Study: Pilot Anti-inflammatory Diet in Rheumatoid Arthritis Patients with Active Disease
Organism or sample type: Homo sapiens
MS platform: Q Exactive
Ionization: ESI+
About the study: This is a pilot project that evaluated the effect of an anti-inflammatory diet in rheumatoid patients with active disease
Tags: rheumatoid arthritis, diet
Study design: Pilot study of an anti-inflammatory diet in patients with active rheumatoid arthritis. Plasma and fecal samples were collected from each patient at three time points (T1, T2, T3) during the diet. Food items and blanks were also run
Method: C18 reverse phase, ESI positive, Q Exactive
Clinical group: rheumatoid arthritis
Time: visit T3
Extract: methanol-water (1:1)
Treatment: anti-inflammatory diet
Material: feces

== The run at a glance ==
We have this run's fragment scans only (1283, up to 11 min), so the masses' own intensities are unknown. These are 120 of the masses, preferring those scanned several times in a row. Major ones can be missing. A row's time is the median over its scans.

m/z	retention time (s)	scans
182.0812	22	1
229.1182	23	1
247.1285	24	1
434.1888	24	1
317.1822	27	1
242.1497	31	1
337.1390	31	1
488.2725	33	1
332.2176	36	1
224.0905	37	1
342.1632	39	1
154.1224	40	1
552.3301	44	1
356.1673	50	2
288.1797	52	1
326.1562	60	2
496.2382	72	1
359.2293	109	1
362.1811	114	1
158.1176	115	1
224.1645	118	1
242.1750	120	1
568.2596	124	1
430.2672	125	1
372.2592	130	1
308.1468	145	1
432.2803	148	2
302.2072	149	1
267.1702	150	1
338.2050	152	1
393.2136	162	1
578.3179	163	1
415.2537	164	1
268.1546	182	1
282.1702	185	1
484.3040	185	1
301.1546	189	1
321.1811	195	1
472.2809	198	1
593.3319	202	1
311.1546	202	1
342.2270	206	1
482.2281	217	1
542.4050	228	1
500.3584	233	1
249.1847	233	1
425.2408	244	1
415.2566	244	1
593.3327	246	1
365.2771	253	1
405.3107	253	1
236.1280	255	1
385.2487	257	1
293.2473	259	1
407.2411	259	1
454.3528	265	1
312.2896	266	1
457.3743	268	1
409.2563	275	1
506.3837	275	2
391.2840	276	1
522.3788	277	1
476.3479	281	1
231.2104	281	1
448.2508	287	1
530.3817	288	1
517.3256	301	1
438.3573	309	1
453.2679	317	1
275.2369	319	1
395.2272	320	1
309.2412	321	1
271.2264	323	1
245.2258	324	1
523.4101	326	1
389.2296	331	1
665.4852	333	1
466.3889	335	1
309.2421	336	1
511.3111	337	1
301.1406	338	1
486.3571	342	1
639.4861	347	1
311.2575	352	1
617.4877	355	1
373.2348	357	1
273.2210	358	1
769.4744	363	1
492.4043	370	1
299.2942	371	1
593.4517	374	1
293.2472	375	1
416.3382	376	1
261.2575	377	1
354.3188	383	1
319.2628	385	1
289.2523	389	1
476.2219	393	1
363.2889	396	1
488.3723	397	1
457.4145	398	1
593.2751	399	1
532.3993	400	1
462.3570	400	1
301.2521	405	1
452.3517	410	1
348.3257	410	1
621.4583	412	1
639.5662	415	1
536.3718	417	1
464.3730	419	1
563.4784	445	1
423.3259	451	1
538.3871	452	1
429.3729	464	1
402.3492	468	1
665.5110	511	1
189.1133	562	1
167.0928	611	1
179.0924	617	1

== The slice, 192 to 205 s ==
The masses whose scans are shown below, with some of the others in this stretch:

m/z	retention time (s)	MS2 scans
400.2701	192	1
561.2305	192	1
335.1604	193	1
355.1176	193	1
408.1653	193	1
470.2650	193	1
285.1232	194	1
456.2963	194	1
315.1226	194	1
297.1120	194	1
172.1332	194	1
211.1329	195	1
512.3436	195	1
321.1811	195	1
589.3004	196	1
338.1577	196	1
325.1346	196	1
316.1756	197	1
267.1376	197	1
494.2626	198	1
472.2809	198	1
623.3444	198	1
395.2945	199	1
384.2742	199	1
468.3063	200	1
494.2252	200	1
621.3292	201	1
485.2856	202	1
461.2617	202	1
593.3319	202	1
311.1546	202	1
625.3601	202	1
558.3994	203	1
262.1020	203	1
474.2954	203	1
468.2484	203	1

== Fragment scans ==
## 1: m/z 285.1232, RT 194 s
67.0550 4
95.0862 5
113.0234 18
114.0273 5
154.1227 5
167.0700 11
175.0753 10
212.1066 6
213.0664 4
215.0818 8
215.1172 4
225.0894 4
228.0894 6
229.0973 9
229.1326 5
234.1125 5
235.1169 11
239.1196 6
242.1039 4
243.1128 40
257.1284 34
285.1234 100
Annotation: Composition C16H17N2O3+; not identified further.
Peak formulas, by exact mass:
  m/z 67.0550 C5H7+
  m/z 95.0862 C7H11+ loss of C9H6N2O3
  m/z 113.0234 C5H5O3+ loss of C11H12N2
  m/z 167.0700 C9H11O3+ loss of C7H6N2
  m/z 175.0753 C11H11O2+ loss of C5H6N2O
  m/z 212.1066 C14H14NO+ loss of C2H3NO2
  m/z 213.0664 C12H9N2O2+ loss of C4H8O
  m/z 215.0818 C12H11N2O2+ loss of C4H6O
  m/z 215.1172 C13H15N2O+ loss of C3H2O2
  m/z 228.0894 C13H12N2O2+•
  m/z 229.0973 C13H13N2O2+ loss of C3H4O
  m/z 243.1128 C14H15N2O2+ loss of C2H2O
  m/z 257.1284 C15H17N2O2+ loss of CO
  m/z 285.1234 C16H17N2O3+ precursor

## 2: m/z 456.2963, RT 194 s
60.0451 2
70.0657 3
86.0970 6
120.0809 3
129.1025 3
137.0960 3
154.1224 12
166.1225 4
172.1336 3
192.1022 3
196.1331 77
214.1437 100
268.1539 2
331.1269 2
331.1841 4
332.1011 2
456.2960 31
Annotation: Candidate ion formulas, none certain: C24H42NO7+, score 0.61. The first would be C24H41NO7 as [M+H]+. If C24H42NO7+: assigned ions: 214.1437 C11H20NO3+, 196.1331 C11H18NO2+, 154.1224 C9H16NO+, 86.0970 C5H12N+. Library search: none.

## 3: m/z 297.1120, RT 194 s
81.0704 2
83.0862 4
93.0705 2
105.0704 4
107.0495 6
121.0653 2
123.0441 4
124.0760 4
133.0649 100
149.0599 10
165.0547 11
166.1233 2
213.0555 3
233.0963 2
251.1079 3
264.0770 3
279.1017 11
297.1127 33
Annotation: Level 3: related to the [M+H-H2O]+ ion of Enterolactone, O=C1OCC(Cc2cccc(O)c2)C1Cc1cccc(O)c1, with +O (+15.9949 Da). (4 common, 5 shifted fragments) Ion formula C18H17O4+. Likely change: an extra oxygen (hydroxylated or oxidized form). The scaffold is a hypothesis.
Peak formulas, by exact mass:
  m/z 105.0704 C8H9+ loss of C10H8O4
  m/z 107.0495 C7H7O+ loss of C11H10O3
  m/z 121.0653 C8H9O+ loss of C10H8O3
  m/z 123.0441 C7H7O2+ loss of C11H10O2
  m/z 133.0649 C9H9O+ loss of C9H8O3
  m/z 149.0599 C9H9O2+ loss of C9H8O2
  m/z 165.0547 C9H9O3+ loss of C9H8O
  m/z 233.0963 C17H13O+ loss of CH2O2 + H2O
  m/z 251.1079 C17H15O2+ loss of CH2O2
  m/z 279.1017 C18H15O3+ loss of H2O
  m/z 297.1127 C18H17O4+ precursor

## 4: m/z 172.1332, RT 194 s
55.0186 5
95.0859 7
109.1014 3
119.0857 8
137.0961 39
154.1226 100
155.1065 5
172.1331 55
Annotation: Putatively gabapentin (C9H17NO2, [M+H]+): NCC1(CC(=O)O)CCCCC1. Class: Organic acids and derivatives > Carboxylic acids and derivatives.
Peak formulas, by exact mass:
  m/z 55.0186 C3H3O+ loss of C6H15NO
  m/z 95.0859 C7H11+ loss of C2H7NO2
  m/z 109.1014 C8H13+ loss of CH5NO2
  m/z 119.0857 C9H11+ loss of 2 H2O + NH3
  m/z 137.0961 C9H13O+ loss of H2O + NH3
  m/z 154.1226 C9H16NO+ loss of H2O
  m/z 155.1065 C9H15O2+ loss of NH3
  m/z 172.1331 C9H18NO2+ precursor

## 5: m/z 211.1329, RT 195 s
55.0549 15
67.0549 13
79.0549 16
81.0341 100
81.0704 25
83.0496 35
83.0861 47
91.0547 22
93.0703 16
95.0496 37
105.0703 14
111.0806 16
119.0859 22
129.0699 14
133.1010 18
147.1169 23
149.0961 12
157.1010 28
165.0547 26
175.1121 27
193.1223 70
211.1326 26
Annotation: Composition C12H19O3+; not identified further.
Peak formulas, by exact mass:
  m/z 55.0549 C4H7+ loss of C8H12O3
  m/z 67.0549 C5H7+ loss of C7H12O3
  m/z 79.0549 C6H7+ loss of C6H12O3
  m/z 81.0341 C5H5O+ loss of C7H14O2
  m/z 81.0704 C6H9+ loss of C6H10O3
  m/z 83.0496 C5H7O+ loss of C7H12O2
  m/z 83.0861 C6H11+ loss of C6H8O3
  m/z 91.0547 C7H7+ loss of C5H12O3
  m/z 93.0703 C7H9+ loss of C5H10O3
  m/z 95.0496 C6H7O+ loss of C6H12O2
  m/z 105.0703 C8H9+ loss of C4H10O3
  m/z 111.0806 C7H11O+ loss of C5H8O2
  m/z 119.0859 C9H11+ loss of C3H8O3
  m/z 129.0699 C10H9+
  m/z 133.1010 C10H13+ loss of C2H6O3
  m/z 147.1169 C11H15+ loss of CH2O2 + H2O
  m/z 149.0961 C10H13O+ loss of C2H6O2
  m/z 157.1010 C12H13+ loss of 3 H2O
  m/z 175.1121 C12H15O+ loss of 2 H2O
  m/z 193.1223 C12H17O2+ loss of H2O
  m/z 211.1326 C12H19O3+ precursor

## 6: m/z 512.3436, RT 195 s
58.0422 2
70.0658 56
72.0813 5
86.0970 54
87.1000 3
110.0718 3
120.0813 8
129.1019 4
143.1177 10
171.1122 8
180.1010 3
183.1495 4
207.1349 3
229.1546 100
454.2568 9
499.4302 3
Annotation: Ion C25H46N5O6+, likely [M+H]+ of C25H45N5O6; structure open.
Peak formulas, by exact mass:
  m/z 70.0658 C4H8N+
  m/z 72.0813 C4H10N+
  m/z 86.0970 C5H12N+
  m/z 120.0813 C8H10N+
  m/z 143.1177 C7H15N2O+
  m/z 171.1122 C8H15N2O2+
  m/z 183.1495 C10H19N2O+
  m/z 229.1546 C11H21N2O3+

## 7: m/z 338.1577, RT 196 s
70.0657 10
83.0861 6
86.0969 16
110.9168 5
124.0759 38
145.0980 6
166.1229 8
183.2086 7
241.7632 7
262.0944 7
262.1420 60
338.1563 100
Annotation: Small ions: 166.1229 C10H16NO+, 124.0759 C7H10NO+, 86.0969 C5H12N+, 83.0861 C6H11+, 70.0657 C4H8N+. Possible markers: 86.0969 (leucine or isoleucine immonium), 70.0657 (proline immonium). No confident formula. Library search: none.

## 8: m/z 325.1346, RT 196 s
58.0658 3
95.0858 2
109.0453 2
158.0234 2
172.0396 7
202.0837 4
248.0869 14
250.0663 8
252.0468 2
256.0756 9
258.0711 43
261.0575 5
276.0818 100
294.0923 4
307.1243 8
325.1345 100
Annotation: Tentatively CNCCCC1(c2ccc(F)cc2)OC(=O)c2cc(C#N)ccc21 (C19H17FN2O2, [M+H]+). Class: Benzene and substituted derivatives.
Peak formulas, by exact mass:
  m/z 172.0396 C10H6NO2+ loss of C9H12FN
  m/z 248.0869 C17H11FN+ loss of C2H7NO2
  m/z 250.0663 C16H9FNO+ loss of C3H9NO
  m/z 258.0711 C18H9FN+
  m/z 276.0818 C18H11FNO+
  m/z 307.1243 C19H16FN2O+ loss of H2O
  m/z 325.1345 C19H18FN2O2+ precursor
Candidates for C19H17FN2O2 [M+H]+, with the chance of each:
  54% CNCCCC1(c2ccc(F)cc2)OC(=O)c2cc(C#N)ccc21
  46% other

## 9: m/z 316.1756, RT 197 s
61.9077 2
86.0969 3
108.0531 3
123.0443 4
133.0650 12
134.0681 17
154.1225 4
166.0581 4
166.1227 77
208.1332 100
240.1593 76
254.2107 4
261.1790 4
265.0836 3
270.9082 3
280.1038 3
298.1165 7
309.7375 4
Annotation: Candidate ion formulas, none certain: C15H26NO6+, score 0.69. If C15H26NO6+: assigned ions: 240.1593 C13H22NO3+, 208.1332 C12H18NO2+, 166.1227 C10H16NO+, 133.0650 C9H9O+. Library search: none.

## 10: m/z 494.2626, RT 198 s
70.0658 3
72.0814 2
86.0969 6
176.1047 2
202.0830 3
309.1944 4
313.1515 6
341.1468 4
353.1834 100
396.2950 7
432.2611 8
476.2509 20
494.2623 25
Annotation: Small ions: 86.0969 C5H12N+. Candidate ion formulas, none certain: C26H37N3NaO5+, score 0.15. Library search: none.

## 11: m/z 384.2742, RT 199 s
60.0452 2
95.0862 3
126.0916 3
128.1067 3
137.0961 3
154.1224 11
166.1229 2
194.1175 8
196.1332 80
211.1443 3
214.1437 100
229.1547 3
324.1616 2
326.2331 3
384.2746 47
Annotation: Candidate ion formulas, none certain: C21H38NO5+, score 0.83. If C21H38NO5+: peaks explained: 214.1437 C11H20NO3+, 196.1332 C11H18NO2+, 194.1175 C11H16NO2+, 154.1224 C9H16NO+. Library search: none.

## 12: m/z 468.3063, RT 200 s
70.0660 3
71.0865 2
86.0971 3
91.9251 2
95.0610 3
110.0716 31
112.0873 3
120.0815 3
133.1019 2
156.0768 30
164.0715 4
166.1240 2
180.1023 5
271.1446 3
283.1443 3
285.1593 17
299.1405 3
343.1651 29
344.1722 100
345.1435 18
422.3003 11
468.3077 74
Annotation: Composition C24H42N3O6+; not identified further. A better scan would help confirm this.

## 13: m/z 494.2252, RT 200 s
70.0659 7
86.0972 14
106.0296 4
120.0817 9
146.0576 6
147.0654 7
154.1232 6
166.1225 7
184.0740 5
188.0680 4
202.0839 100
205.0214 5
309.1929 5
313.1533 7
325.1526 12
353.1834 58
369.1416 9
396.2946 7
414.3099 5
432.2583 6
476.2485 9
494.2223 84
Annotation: Small ions: 166.1225 C10H16NO+, 154.1232 C9H16NO+, 147.0654 C6H11O4+. No confident formula. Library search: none.

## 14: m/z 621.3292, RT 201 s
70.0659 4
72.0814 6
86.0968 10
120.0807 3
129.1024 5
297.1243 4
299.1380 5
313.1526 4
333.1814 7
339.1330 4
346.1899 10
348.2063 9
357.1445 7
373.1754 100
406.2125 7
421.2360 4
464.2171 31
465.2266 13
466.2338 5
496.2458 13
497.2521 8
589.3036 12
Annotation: Best ion formula, uncertain: C34H45N4O7+.
Peak formulas, by exact mass:
  m/z 70.0659 C4H8N+
  m/z 72.0814 C4H10N+
  m/z 86.0968 C5H12N+
  m/z 129.1024 C6H13N2O+
  m/z 333.1814 C18H25N2O4+
  m/z 346.1899 C19H26N2O4+•
  m/z 348.2063 C22H26N3O+
  m/z 357.1445 C19H21N2O5+
  m/z 373.1754 C20H25N2O5+
  m/z 406.2125 C24H28N3O3+
  m/z 464.2171 C26H30N3O5+ loss of C8H15NO2
  m/z 466.2338 C26H32N3O5+ loss of C8H13NO2
  m/z 496.2458 C27H34N3O6+ loss of C7H11NO
  m/z 589.3036 C33H41N4O6+ loss of CH4O

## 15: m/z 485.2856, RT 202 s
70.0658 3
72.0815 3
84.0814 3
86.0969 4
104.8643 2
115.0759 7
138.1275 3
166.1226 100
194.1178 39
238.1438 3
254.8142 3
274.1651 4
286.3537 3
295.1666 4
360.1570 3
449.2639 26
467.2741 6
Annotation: Best ion formula, uncertain: C24H41N2O8+.
Peak formulas, by exact mass:
  m/z 86.0969 C5H12N+
  m/z 115.0759 C6H11O2+
  m/z 166.1226 C10H16NO+
  m/z 194.1178 C11H16NO2+
  m/z 449.2639 C24H37N2O6+ loss of 2 H2O
  m/z 467.2741 C24H39N2O7+ loss of H2O

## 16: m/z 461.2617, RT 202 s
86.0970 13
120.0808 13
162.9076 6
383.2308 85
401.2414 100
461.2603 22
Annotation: Best ion formula, uncertain: C23H38N2NaO6+.
Peak formulas, by exact mass:
  m/z 86.0970 C5H12N+
  m/z 120.0808 C8H10N+
  m/z 383.2308 C21H32N2NaO3+ loss of C2H6O3
  m/z 401.2414 C21H34N2NaO4+ loss of C2H4O2
  m/z 461.2603 C23H38N2NaO6+ precursor

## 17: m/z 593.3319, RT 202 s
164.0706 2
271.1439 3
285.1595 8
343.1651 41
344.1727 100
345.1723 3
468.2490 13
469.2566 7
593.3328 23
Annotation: Ion C33H45N4O6+, likely [M+H]+ of C33H44N4O6; structure open. Class: Tetrapyrroles and derivatives.
Peak formulas, by exact mass:
  m/z 285.1595 C17H21N2O2+
  m/z 343.1651 C19H23N2O4+
  m/z 344.1727 C19H24N2O4+•
  m/z 468.2490 C26H34N3O5+ loss of C7H11NO
  m/z 593.3328 C33H45N4O6+ precursor
Candidates for C33H44N4O6 [M+H]+, with the chance of each:
  16% CCC1=C(C)C(Cc2[nH]c(C=C3N=C(CC4NC(=O)C(C)C4CC)C(C)=C3CCC(=O)O)c(CCC(=O)O)c2C)NC1=O (in silico)
  84% other

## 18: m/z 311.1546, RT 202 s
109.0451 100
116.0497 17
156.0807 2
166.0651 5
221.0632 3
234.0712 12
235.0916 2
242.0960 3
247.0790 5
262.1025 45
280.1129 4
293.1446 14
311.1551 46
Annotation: C19H19FN2O, [M+H]+: N-desmethyl-citalopram or an isomer (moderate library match). N(C)CCCC1(c2ccc(F)cc2)OCc2cc(C#N)ccc21.
Peak formulas, by exact mass:
  m/z 109.0451 C7H6F+
  m/z 156.0807 C11H10N+ loss of C8H10FNO
  m/z 166.0651 C12H8N+ loss of C7H12FNO
  m/z 234.0712 C16H9FN+
  m/z 262.1025 C18H13FN+
  m/z 293.1446 C19H18FN2+ loss of H2O
  m/z 311.1551 C19H20FN2O+ precursor

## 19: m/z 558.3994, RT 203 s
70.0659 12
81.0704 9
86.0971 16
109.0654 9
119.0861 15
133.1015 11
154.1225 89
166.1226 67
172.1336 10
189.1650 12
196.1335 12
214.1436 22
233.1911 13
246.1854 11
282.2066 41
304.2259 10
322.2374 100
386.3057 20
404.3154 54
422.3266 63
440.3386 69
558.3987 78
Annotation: Best formula C30H55NO8 as [M+H]+; not identified further.
Peak formulas, by exact mass:
  m/z 70.0659 C4H8N+
  m/z 81.0704 C6H9+
  m/z 86.0971 C5H12N+
  m/z 109.0654 C7H9O+
  m/z 119.0861 C9H11+
  m/z 133.1015 C10H13+
  m/z 154.1225 C9H16NO+
  m/z 166.1226 C10H16NO+
  m/z 172.1336 C9H18NO2+
  m/z 189.1650 C14H21+
  m/z 196.1335 C11H18NO2+
  m/z 214.1436 C11H20NO3+
  m/z 233.1911 C16H25O+
  m/z 246.1854 C16H24NO+
  m/z 282.2066 C16H28NO3+
  m/z 322.2374 C19H32NO3+
  m/z 422.3266 C25H44NO4+ loss of C5H12O4
  m/z 440.3386 C25H46NO5+ loss of C5H10O3
  m/z 558.3987 C30H56NO8+ precursor

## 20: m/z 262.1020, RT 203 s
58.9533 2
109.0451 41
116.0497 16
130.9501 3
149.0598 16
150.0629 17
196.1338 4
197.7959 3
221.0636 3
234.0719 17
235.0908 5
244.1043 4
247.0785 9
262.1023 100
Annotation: Neutral losses: HCN to 235.0908, C2H4 to 234.0719. Small ions: 116.0497 C8H6N+. No confident formula. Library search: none.

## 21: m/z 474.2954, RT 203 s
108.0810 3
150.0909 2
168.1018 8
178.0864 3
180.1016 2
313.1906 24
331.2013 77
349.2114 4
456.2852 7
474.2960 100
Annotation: Candidate ion formulas, none certain: C26H40N3O5+, score 0.85. The first would be C26H39N3O5 as [M+H]+. If C26H40N3O5+: assigned ions: 456.2852 C26H38N3O4+, 349.2114 C19H29N2O4+, 331.2013 C19H27N2O3+, 313.1906 C19H25N2O2+, 168.1018 C9H14NO2+. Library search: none.

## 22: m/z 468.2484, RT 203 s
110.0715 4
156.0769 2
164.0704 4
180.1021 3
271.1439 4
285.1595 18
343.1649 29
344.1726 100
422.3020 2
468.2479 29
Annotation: Best ion formula, uncertain: C26H34N3O5+. The call may need more than this one scan.
Peak formulas, by exact mass:
  m/z 110.0715 C5H8N3+
  m/z 164.0704 C9H10NO2+
  m/z 285.1595 C17H21N2O2+ loss of C9H13NO3
  m/z 343.1649 C19H23N2O4+ loss of C7H11NO
  m/z 344.1726 C19H24N2O4+•
  m/z 468.2479 C26H34N3O5+ precursor

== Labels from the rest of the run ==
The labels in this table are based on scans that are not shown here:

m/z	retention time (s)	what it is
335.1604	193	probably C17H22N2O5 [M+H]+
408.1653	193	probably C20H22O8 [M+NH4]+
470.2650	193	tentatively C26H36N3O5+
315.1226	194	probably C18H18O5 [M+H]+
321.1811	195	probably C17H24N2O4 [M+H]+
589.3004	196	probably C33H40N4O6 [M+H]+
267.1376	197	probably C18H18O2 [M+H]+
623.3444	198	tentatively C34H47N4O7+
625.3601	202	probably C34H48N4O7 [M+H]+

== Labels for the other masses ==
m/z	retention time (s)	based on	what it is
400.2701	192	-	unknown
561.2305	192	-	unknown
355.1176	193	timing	probably [M+H-2H2O]+ of the molecule that gives 408.1653 (C20H22O8)
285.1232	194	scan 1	C16H17N2O3+
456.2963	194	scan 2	unknown
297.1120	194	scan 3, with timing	probably [M+H-H2O]+ of the molecule that gives 315.1226 (C18H18O5)
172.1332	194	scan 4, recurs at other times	putatively gabapentin, C9H17NO2 [M+H]+ (perhaps background, or a peak's tail)
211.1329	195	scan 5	C12H19O3+
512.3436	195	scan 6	probably C25H45N5O6 [M+H]+
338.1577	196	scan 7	unknown
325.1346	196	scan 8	tentatively CNCCCC1(c2ccc(F)cc2)OC(=O)c2cc(C#N)ccc21, C19H17FN2O2 [M+H]+
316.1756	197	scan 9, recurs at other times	unknown (perhaps background, or a peak's tail)
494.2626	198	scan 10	unknown
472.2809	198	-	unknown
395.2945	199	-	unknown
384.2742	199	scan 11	unknown
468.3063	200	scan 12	probably C24H42N3O6+
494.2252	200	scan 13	unknown
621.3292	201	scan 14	tentatively C34H45N4O7+
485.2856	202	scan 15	tentatively C24H41N2O8+
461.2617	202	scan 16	tentatively C23H38N2NaO6+
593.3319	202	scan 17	probably C33H44N4O6 [M+H]+
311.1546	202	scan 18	tentatively N-desmethyl-citalopram or an isomer, C19H19FN2O [M+H]+
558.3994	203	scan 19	probably C30H55NO8 [M+H]+
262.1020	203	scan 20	unknown
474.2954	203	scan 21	unknown
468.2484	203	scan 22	tentatively C26H34N3O5+

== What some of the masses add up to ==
- At 193 s, 2 masses probably come from one molecule, C20H22O8: 408.1653 [M+NH4]+ and 355.1176 [M+H-2H2O]+.
- At 194 s, 2 masses probably come from one molecule, C18H18O5: 315.1226 [M+H]+ and 297.1120 [M+H-H2O]+.